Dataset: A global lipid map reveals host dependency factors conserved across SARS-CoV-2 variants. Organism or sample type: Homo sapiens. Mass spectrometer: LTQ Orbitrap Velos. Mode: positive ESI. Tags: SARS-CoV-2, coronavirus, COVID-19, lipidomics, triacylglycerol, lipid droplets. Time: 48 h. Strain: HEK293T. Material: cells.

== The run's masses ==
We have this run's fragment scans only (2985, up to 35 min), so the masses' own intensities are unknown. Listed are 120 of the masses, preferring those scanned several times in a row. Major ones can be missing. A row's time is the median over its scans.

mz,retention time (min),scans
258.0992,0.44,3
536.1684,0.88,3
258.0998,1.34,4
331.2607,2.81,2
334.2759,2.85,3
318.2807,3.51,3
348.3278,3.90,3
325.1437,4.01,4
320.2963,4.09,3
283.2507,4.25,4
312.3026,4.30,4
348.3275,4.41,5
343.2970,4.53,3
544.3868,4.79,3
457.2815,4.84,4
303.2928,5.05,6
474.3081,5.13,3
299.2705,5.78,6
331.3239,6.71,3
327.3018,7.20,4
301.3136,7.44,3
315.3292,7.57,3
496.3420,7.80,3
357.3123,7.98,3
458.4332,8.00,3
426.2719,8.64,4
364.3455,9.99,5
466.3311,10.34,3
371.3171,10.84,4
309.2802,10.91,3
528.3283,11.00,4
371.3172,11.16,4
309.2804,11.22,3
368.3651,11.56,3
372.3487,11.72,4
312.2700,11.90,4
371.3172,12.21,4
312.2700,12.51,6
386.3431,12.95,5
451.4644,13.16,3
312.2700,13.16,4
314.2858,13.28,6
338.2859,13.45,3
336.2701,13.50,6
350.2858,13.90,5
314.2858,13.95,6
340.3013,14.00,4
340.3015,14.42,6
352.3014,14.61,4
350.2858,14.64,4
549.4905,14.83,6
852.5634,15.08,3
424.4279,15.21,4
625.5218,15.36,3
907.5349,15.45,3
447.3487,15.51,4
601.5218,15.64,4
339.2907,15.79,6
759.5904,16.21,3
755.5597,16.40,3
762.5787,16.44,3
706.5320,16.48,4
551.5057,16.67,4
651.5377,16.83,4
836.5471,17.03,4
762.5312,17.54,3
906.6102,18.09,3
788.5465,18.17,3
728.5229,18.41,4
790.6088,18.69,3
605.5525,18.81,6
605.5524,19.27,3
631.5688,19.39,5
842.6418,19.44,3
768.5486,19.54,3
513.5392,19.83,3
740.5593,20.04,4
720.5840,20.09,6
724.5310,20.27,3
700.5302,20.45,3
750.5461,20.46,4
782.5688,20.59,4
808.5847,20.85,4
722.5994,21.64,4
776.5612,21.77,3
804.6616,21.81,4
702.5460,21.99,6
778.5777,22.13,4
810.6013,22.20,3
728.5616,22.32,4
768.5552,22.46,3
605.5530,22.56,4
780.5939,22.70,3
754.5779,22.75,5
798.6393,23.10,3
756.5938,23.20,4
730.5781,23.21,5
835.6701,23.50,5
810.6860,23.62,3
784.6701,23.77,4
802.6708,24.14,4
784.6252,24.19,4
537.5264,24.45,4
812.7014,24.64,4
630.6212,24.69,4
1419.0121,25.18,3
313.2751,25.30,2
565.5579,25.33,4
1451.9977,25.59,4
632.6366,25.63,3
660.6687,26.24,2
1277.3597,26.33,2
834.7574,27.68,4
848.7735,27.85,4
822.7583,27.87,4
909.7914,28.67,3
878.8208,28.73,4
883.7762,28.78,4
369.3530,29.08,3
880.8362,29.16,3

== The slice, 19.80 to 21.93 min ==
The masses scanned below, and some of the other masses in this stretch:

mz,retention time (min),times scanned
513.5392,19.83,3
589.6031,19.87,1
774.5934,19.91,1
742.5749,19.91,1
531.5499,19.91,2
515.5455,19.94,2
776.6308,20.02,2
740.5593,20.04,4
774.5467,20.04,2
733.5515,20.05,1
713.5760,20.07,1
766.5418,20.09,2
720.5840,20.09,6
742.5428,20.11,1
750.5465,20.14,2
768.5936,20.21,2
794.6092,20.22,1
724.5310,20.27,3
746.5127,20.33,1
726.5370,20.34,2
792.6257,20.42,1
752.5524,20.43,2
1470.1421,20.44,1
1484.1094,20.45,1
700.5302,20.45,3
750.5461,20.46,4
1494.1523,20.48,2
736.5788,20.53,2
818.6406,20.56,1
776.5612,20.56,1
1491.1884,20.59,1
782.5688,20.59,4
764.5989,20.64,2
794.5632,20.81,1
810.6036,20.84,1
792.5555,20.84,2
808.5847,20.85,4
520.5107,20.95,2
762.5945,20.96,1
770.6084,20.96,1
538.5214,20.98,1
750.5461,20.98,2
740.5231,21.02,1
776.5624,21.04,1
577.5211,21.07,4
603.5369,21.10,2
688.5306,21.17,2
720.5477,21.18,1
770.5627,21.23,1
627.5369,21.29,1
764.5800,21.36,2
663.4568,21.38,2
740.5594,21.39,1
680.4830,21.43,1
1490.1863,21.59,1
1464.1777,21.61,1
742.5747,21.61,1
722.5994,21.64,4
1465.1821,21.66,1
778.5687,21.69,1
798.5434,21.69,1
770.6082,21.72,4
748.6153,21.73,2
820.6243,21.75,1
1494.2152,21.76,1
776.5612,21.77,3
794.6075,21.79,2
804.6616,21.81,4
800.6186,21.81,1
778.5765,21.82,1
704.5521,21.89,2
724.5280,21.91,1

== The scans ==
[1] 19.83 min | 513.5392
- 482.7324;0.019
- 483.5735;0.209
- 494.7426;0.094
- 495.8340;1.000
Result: Reads as inorganic or metal-containing ion. Estimated probability 0.80.

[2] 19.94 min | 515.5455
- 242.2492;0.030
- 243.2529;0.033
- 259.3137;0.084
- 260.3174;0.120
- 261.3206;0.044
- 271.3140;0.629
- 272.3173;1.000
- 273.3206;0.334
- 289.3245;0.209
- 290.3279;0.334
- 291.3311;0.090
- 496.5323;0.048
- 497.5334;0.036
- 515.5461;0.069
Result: Reads as inorganic or metal-containing ion. This scan alone may not settle the call. Estimated probability 0.78.

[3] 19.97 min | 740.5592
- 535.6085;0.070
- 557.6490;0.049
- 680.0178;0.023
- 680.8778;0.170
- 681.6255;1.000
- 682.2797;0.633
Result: Tentative composition C40H80NNaO7P+. This scan alone may not settle the call. Much of the strong signal is not assigned to this ion.

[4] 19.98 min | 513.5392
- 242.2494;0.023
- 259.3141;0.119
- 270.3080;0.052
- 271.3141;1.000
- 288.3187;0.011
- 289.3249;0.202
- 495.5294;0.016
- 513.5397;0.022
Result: Reads as inorganic or metal-containing ion. This scan alone may not settle the call. Estimated probability 0.78.

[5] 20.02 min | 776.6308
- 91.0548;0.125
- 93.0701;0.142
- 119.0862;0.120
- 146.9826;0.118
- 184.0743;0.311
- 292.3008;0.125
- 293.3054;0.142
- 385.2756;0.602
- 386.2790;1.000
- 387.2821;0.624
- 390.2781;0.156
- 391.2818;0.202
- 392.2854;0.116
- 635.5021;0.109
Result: Fragments with one fitting formula: 119.0862 C9H11+, 93.0701 C7H9+, 91.0548 C7H7+.

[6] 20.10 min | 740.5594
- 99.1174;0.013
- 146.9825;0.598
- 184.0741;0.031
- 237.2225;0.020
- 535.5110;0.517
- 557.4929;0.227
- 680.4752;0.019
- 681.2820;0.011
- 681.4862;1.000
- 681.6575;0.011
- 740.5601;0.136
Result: Tentatively the lipid PC O-32:1 (C40H80NO7P, [M+Na]+). Estimated probability 0.55.
Annotated peaks:
740.5601: C40H80NNaO7P+ precursor
681.4862: C37H71NaO7P+ loss of C3H9N
557.4929: C35H66NaO3+ loss of C5H14NO4P
535.5110: C35H67O3+
146.9825: C2H5NaO4P+

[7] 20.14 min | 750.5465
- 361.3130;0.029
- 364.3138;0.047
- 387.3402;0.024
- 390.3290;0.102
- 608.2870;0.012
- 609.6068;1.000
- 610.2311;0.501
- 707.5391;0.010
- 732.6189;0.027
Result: The ion is C43H77NO7P+. This scan alone may not settle the call. Much of the strong signal is not assigned to this ion.

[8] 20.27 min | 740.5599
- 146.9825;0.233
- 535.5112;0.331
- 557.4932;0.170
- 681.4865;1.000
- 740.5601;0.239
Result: Tentatively the lipid PC O-32:1 (C40H80NO7P, [M+Na]+). Estimated probability 0.55.
Annotated peaks:
740.5601: C40H80NNaO7P+ precursor
681.4865: C37H71NaO7P+ loss of C3H9N
557.4932: C35H66NaO3+ loss of C5H14NO4P
535.5112: C35H67O3+
146.9825: C2H5NaO4P+

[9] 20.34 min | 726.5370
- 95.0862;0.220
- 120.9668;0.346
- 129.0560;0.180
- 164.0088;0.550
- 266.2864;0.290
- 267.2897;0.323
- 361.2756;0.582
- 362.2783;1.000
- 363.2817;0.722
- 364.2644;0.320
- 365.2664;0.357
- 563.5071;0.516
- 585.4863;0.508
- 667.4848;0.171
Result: Tentative composition C41H75NO7P+. What was isolated is the M+2 isotope of that ion.

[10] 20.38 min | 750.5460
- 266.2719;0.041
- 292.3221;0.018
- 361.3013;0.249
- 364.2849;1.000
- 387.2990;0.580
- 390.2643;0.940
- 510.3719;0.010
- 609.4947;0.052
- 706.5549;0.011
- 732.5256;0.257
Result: The ion is C43H77NO7P+. This scan alone may not settle the call.

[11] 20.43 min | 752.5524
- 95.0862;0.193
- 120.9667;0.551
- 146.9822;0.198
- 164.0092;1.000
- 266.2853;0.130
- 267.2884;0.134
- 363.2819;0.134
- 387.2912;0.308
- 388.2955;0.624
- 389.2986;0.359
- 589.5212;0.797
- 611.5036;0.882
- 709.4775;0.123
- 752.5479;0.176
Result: Fragments with one fitting formula: 95.0862 C7H11+.

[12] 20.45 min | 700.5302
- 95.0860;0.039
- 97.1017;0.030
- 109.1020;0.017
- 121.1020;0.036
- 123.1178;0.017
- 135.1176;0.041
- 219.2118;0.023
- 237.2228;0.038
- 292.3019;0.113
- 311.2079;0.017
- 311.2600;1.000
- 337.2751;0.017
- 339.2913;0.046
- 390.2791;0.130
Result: Probably PE O-34:3, C39H74NO7P, as [M+H]+. Estimated probability 0.90.
Annotated peaks:
390.2791: C20H41NO4P+
339.2913: C21H39O3+
311.2600: C19H35O3+
292.3019: C20H38N+
135.1176: C10H15+

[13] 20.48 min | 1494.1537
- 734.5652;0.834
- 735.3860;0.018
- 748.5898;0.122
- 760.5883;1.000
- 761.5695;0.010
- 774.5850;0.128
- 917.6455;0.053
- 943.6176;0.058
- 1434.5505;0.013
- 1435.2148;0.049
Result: Tentative composition C80H164N2NaO16P2+. This ion alone may not settle the call. Much of the strong signal is not assigned to this ion.

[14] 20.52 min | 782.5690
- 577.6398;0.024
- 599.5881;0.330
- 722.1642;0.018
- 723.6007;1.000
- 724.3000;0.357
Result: Tentative composition C42H82NNaO8P+. This scan alone may not settle the call.

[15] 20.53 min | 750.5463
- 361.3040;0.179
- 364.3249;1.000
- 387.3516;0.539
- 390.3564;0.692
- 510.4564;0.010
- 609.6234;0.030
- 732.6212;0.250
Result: Tentative composition C43H77NO7P+. This scan alone may not settle the call.

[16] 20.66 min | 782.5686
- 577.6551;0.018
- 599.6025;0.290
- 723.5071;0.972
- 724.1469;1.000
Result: Tentative composition C42H82NNaO8P+. This scan alone may not settle the call. Much of the strong signal is not assigned to this ion.

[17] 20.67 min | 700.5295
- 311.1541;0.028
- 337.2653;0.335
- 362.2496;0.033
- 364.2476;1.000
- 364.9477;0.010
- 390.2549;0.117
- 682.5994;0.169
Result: Tentative composition C39H75NO7P+. This scan alone may not settle the call.

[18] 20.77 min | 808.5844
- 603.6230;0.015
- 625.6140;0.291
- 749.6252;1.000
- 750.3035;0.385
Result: The ion is C44H84NNaO8P+. This scan alone may not settle the call. Much of the strong signal is not assigned to this ion.

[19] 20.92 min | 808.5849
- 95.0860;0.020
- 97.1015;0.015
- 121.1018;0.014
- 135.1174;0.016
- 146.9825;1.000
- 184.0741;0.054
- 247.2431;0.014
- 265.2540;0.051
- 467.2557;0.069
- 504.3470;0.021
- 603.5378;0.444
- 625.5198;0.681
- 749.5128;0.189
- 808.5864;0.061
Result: Tentatively the lipid PC 36:2 (C44H84NO8P, [M+Na]+). This scan alone may not settle the call. Estimated probability 0.67.
Annotated peaks:
808.5864: C44H84NNaO8P+ precursor
749.5128: C41H75NaO8P+ loss of C3H9N
603.5378: C39H71O4+
467.2557: C23H41NaO6P+
265.2540: C18H33O+
146.9825: C2H5NaO4P+

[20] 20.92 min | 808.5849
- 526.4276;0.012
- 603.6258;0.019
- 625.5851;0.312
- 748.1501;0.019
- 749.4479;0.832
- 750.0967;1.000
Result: Tentative composition C44H84NNaO8P+. This scan alone may not settle the call. Much of the strong signal is not assigned to this ion.

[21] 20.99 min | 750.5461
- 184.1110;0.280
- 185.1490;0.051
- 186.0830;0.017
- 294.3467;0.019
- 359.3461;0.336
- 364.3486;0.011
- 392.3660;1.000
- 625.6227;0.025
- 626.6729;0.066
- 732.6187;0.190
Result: Tentatively the lipid PE 38:4 (C43H78NO8P, [M+H-H2O]+). Estimated probability 0.68.
Annotated peaks:
184.1110: C6H19NO3P+

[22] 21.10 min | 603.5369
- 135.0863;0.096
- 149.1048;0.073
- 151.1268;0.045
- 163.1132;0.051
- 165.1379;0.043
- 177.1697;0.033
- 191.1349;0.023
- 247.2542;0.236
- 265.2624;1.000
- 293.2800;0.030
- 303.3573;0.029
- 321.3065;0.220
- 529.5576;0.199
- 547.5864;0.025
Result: The ion is C39H71O4+. This scan alone may not settle the call. Much of the strong signal is not assigned to this ion.

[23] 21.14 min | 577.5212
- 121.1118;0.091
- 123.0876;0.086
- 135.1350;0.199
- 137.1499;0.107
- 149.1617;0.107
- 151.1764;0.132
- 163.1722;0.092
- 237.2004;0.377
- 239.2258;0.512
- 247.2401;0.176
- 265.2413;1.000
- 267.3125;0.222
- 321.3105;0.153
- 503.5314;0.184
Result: Tentative composition C37H69O4+. This scan alone may not settle the call. Much of the strong signal is not assigned to this ion.

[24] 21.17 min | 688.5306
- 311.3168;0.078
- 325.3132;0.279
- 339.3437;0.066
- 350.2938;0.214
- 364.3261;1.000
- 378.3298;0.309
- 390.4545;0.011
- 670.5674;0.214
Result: C38H75NO7P+; most likely C38H74NO7P as [M+H]+. No structure assigned. Estimated probability 0.93. Class: Glycerophospholipids. This scan alone may not settle the call.

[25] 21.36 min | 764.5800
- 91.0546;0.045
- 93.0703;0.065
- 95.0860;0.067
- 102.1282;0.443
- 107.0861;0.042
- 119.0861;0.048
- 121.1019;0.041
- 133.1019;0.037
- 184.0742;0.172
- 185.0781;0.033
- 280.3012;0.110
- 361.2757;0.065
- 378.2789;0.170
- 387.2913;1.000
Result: Fragments with one fitting formula: 102.1282 C6H16N+, 95.0860 C7H11+, 93.0703 C7H9+.

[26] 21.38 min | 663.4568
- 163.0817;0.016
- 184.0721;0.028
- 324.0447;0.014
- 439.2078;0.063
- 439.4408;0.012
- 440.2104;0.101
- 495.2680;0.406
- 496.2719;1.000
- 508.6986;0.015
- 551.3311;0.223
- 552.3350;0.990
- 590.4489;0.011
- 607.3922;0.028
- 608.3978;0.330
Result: [M+H]+ of C42H63O4P, probably Tris(2,4-di-tert-butylphenyl)phosphate, CC(C)(C)c1ccc(OP(=O)(Oc2ccc(C(C)(C)C)cc2C(C)(C)C)Oc2ccc(C(C)(C)C)cc2C(C)(C)C)c(C(C)(C)C)c1.

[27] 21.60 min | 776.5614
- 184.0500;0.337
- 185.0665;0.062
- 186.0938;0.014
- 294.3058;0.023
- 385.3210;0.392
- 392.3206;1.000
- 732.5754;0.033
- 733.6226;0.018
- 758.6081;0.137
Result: The ion is C45H79NO7P+. This scan alone may not settle the call.

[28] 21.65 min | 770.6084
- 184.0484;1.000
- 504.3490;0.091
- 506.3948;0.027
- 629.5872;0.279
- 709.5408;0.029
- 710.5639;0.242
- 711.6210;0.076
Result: Tentative composition C44H85NO7P+. This scan alone may not settle the call.

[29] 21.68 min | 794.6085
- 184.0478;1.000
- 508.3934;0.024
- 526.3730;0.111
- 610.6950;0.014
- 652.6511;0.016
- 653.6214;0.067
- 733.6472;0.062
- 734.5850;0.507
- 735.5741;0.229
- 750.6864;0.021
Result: Tentative composition C46H85NO7P+. This scan alone may not settle the call.

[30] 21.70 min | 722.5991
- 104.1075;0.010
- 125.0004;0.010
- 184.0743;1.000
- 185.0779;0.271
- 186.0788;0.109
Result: Tentative formulas, best first: C45H82NNaO2P+, score 0.19.

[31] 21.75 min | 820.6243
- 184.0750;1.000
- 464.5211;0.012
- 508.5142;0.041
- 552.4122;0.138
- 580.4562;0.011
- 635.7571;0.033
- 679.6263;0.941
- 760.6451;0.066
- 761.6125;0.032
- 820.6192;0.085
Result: ether phosphatidylcholine; PC O-40:6; C48H86NO7P; [M+H]+.
Annotated peaks:
820.6192: C48H87NO7P+ precursor
184.0750: C5H15NO4P+

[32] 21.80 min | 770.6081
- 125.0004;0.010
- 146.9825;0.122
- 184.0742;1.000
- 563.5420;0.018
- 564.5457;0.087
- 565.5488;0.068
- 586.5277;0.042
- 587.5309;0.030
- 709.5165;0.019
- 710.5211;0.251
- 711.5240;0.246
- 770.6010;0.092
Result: Tentative composition C42H86NNaO7P+. Estimated probability 0.81. Class: Glycerophospholipids.
Annotated peaks:
770.6010: C42H86NNaO7P+ precursor
146.9825: C2H5NaO4P+

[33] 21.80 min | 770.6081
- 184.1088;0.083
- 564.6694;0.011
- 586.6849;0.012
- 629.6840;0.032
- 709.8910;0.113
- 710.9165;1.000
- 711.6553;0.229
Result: Tentative composition C44H85NO7P+. Much of the strong signal is not assigned to this ion.

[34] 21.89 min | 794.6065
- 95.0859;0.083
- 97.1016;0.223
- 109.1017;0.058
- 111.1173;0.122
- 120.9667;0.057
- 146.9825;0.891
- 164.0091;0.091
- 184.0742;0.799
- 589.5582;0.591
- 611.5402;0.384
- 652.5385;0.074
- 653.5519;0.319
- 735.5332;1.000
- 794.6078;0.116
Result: Tentatively the lipid PC O-36:2 (C44H86NO7P, [M+Na]+). Estimated probability 0.64.
Annotated peaks:
794.6078: C44H86NNaO7P+ precursor
735.5332: C41H77NaO7P+ loss of C3H9N
611.5402: C39H72NaO3+ loss of C5H14NO4P
589.5582: C39H73O3+
164.0091: C2H8NNaO4P+
146.9825: C2H5NaO4P+
111.1173: C8H15+
109.1017: C8H13+
97.1016: C7H13+
95.0859: C7H11+

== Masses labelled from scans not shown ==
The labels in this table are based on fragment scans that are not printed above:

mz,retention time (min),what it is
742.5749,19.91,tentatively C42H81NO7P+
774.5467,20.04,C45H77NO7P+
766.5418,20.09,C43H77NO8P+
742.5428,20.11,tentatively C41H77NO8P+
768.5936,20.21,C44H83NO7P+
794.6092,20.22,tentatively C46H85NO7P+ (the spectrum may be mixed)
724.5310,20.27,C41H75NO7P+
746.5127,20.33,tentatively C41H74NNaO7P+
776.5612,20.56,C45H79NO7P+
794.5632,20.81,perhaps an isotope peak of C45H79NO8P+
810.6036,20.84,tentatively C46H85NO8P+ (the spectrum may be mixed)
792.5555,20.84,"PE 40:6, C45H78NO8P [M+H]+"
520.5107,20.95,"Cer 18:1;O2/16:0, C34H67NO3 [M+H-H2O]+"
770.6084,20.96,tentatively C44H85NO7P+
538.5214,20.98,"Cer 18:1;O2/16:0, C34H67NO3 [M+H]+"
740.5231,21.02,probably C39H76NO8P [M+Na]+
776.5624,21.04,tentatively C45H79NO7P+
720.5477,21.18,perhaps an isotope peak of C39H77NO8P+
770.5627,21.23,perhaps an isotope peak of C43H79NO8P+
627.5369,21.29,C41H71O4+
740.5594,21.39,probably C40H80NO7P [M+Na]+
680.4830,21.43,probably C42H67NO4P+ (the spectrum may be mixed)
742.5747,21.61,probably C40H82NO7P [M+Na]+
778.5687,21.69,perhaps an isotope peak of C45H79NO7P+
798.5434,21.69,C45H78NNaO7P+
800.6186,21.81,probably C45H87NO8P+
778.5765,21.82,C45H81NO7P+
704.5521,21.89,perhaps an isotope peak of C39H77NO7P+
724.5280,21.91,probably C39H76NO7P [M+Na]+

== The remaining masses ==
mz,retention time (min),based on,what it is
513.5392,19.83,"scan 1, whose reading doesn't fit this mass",no label
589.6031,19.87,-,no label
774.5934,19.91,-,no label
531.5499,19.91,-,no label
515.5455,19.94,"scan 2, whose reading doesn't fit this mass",no label
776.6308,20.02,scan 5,no label
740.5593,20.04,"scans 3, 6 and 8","tentatively PC O-32:1, C40H80NO7P [M+Na]+"
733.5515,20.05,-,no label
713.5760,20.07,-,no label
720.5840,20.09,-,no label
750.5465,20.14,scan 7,probably C43H77NO7P+ (the spectrum may be mixed)
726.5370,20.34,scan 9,perhaps an isotope peak of C41H75NO7P+
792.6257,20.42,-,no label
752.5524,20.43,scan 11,no label
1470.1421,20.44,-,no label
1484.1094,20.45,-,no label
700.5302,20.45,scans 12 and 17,"likely PE O-34:3, C39H74NO7P [M+H]+"
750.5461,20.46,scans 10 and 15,probably C43H77NO7P+
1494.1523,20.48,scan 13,tentatively C80H164N2NaO16P2+ (the spectrum may be mixed)
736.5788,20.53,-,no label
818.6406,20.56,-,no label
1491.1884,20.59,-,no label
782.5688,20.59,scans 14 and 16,tentatively C42H82NNaO8P+
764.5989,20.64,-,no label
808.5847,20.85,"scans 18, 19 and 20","tentatively PC 36:2, C44H84NO8P [M+Na]+"
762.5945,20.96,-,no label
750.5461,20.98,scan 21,"tentatively PE 38:4, C43H78NO8P [M+H-H2O]+"
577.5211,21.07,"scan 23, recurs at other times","tentatively C37H69O4+ (the spectrum may be mixed) (perhaps background, or a peak's tail)"
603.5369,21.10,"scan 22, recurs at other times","probably C39H71O4+ (the spectrum may be mixed) (perhaps background, or a peak's tail)"
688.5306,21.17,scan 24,probably C38H74NO7P [M+H]+
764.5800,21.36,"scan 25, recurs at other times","no label (perhaps background, or a peak's tail)"
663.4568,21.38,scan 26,"likely Tris(2,4-di-tert-butylphenyl)phosphate, C42H63O4P [M+H]+, usually a lab contaminant"
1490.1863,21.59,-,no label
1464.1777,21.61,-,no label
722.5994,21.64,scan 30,no label
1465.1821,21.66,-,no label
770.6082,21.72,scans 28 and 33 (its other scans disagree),tentatively C44H85NO7P+
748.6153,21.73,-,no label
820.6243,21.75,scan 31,"PC O-40:6, C48H86NO7P [M+H]+"
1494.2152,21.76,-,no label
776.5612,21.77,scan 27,probably C45H79NO7P+
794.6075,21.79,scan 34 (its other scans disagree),"tentatively PC O-36:2, C44H86NO7P [M+Na]+"
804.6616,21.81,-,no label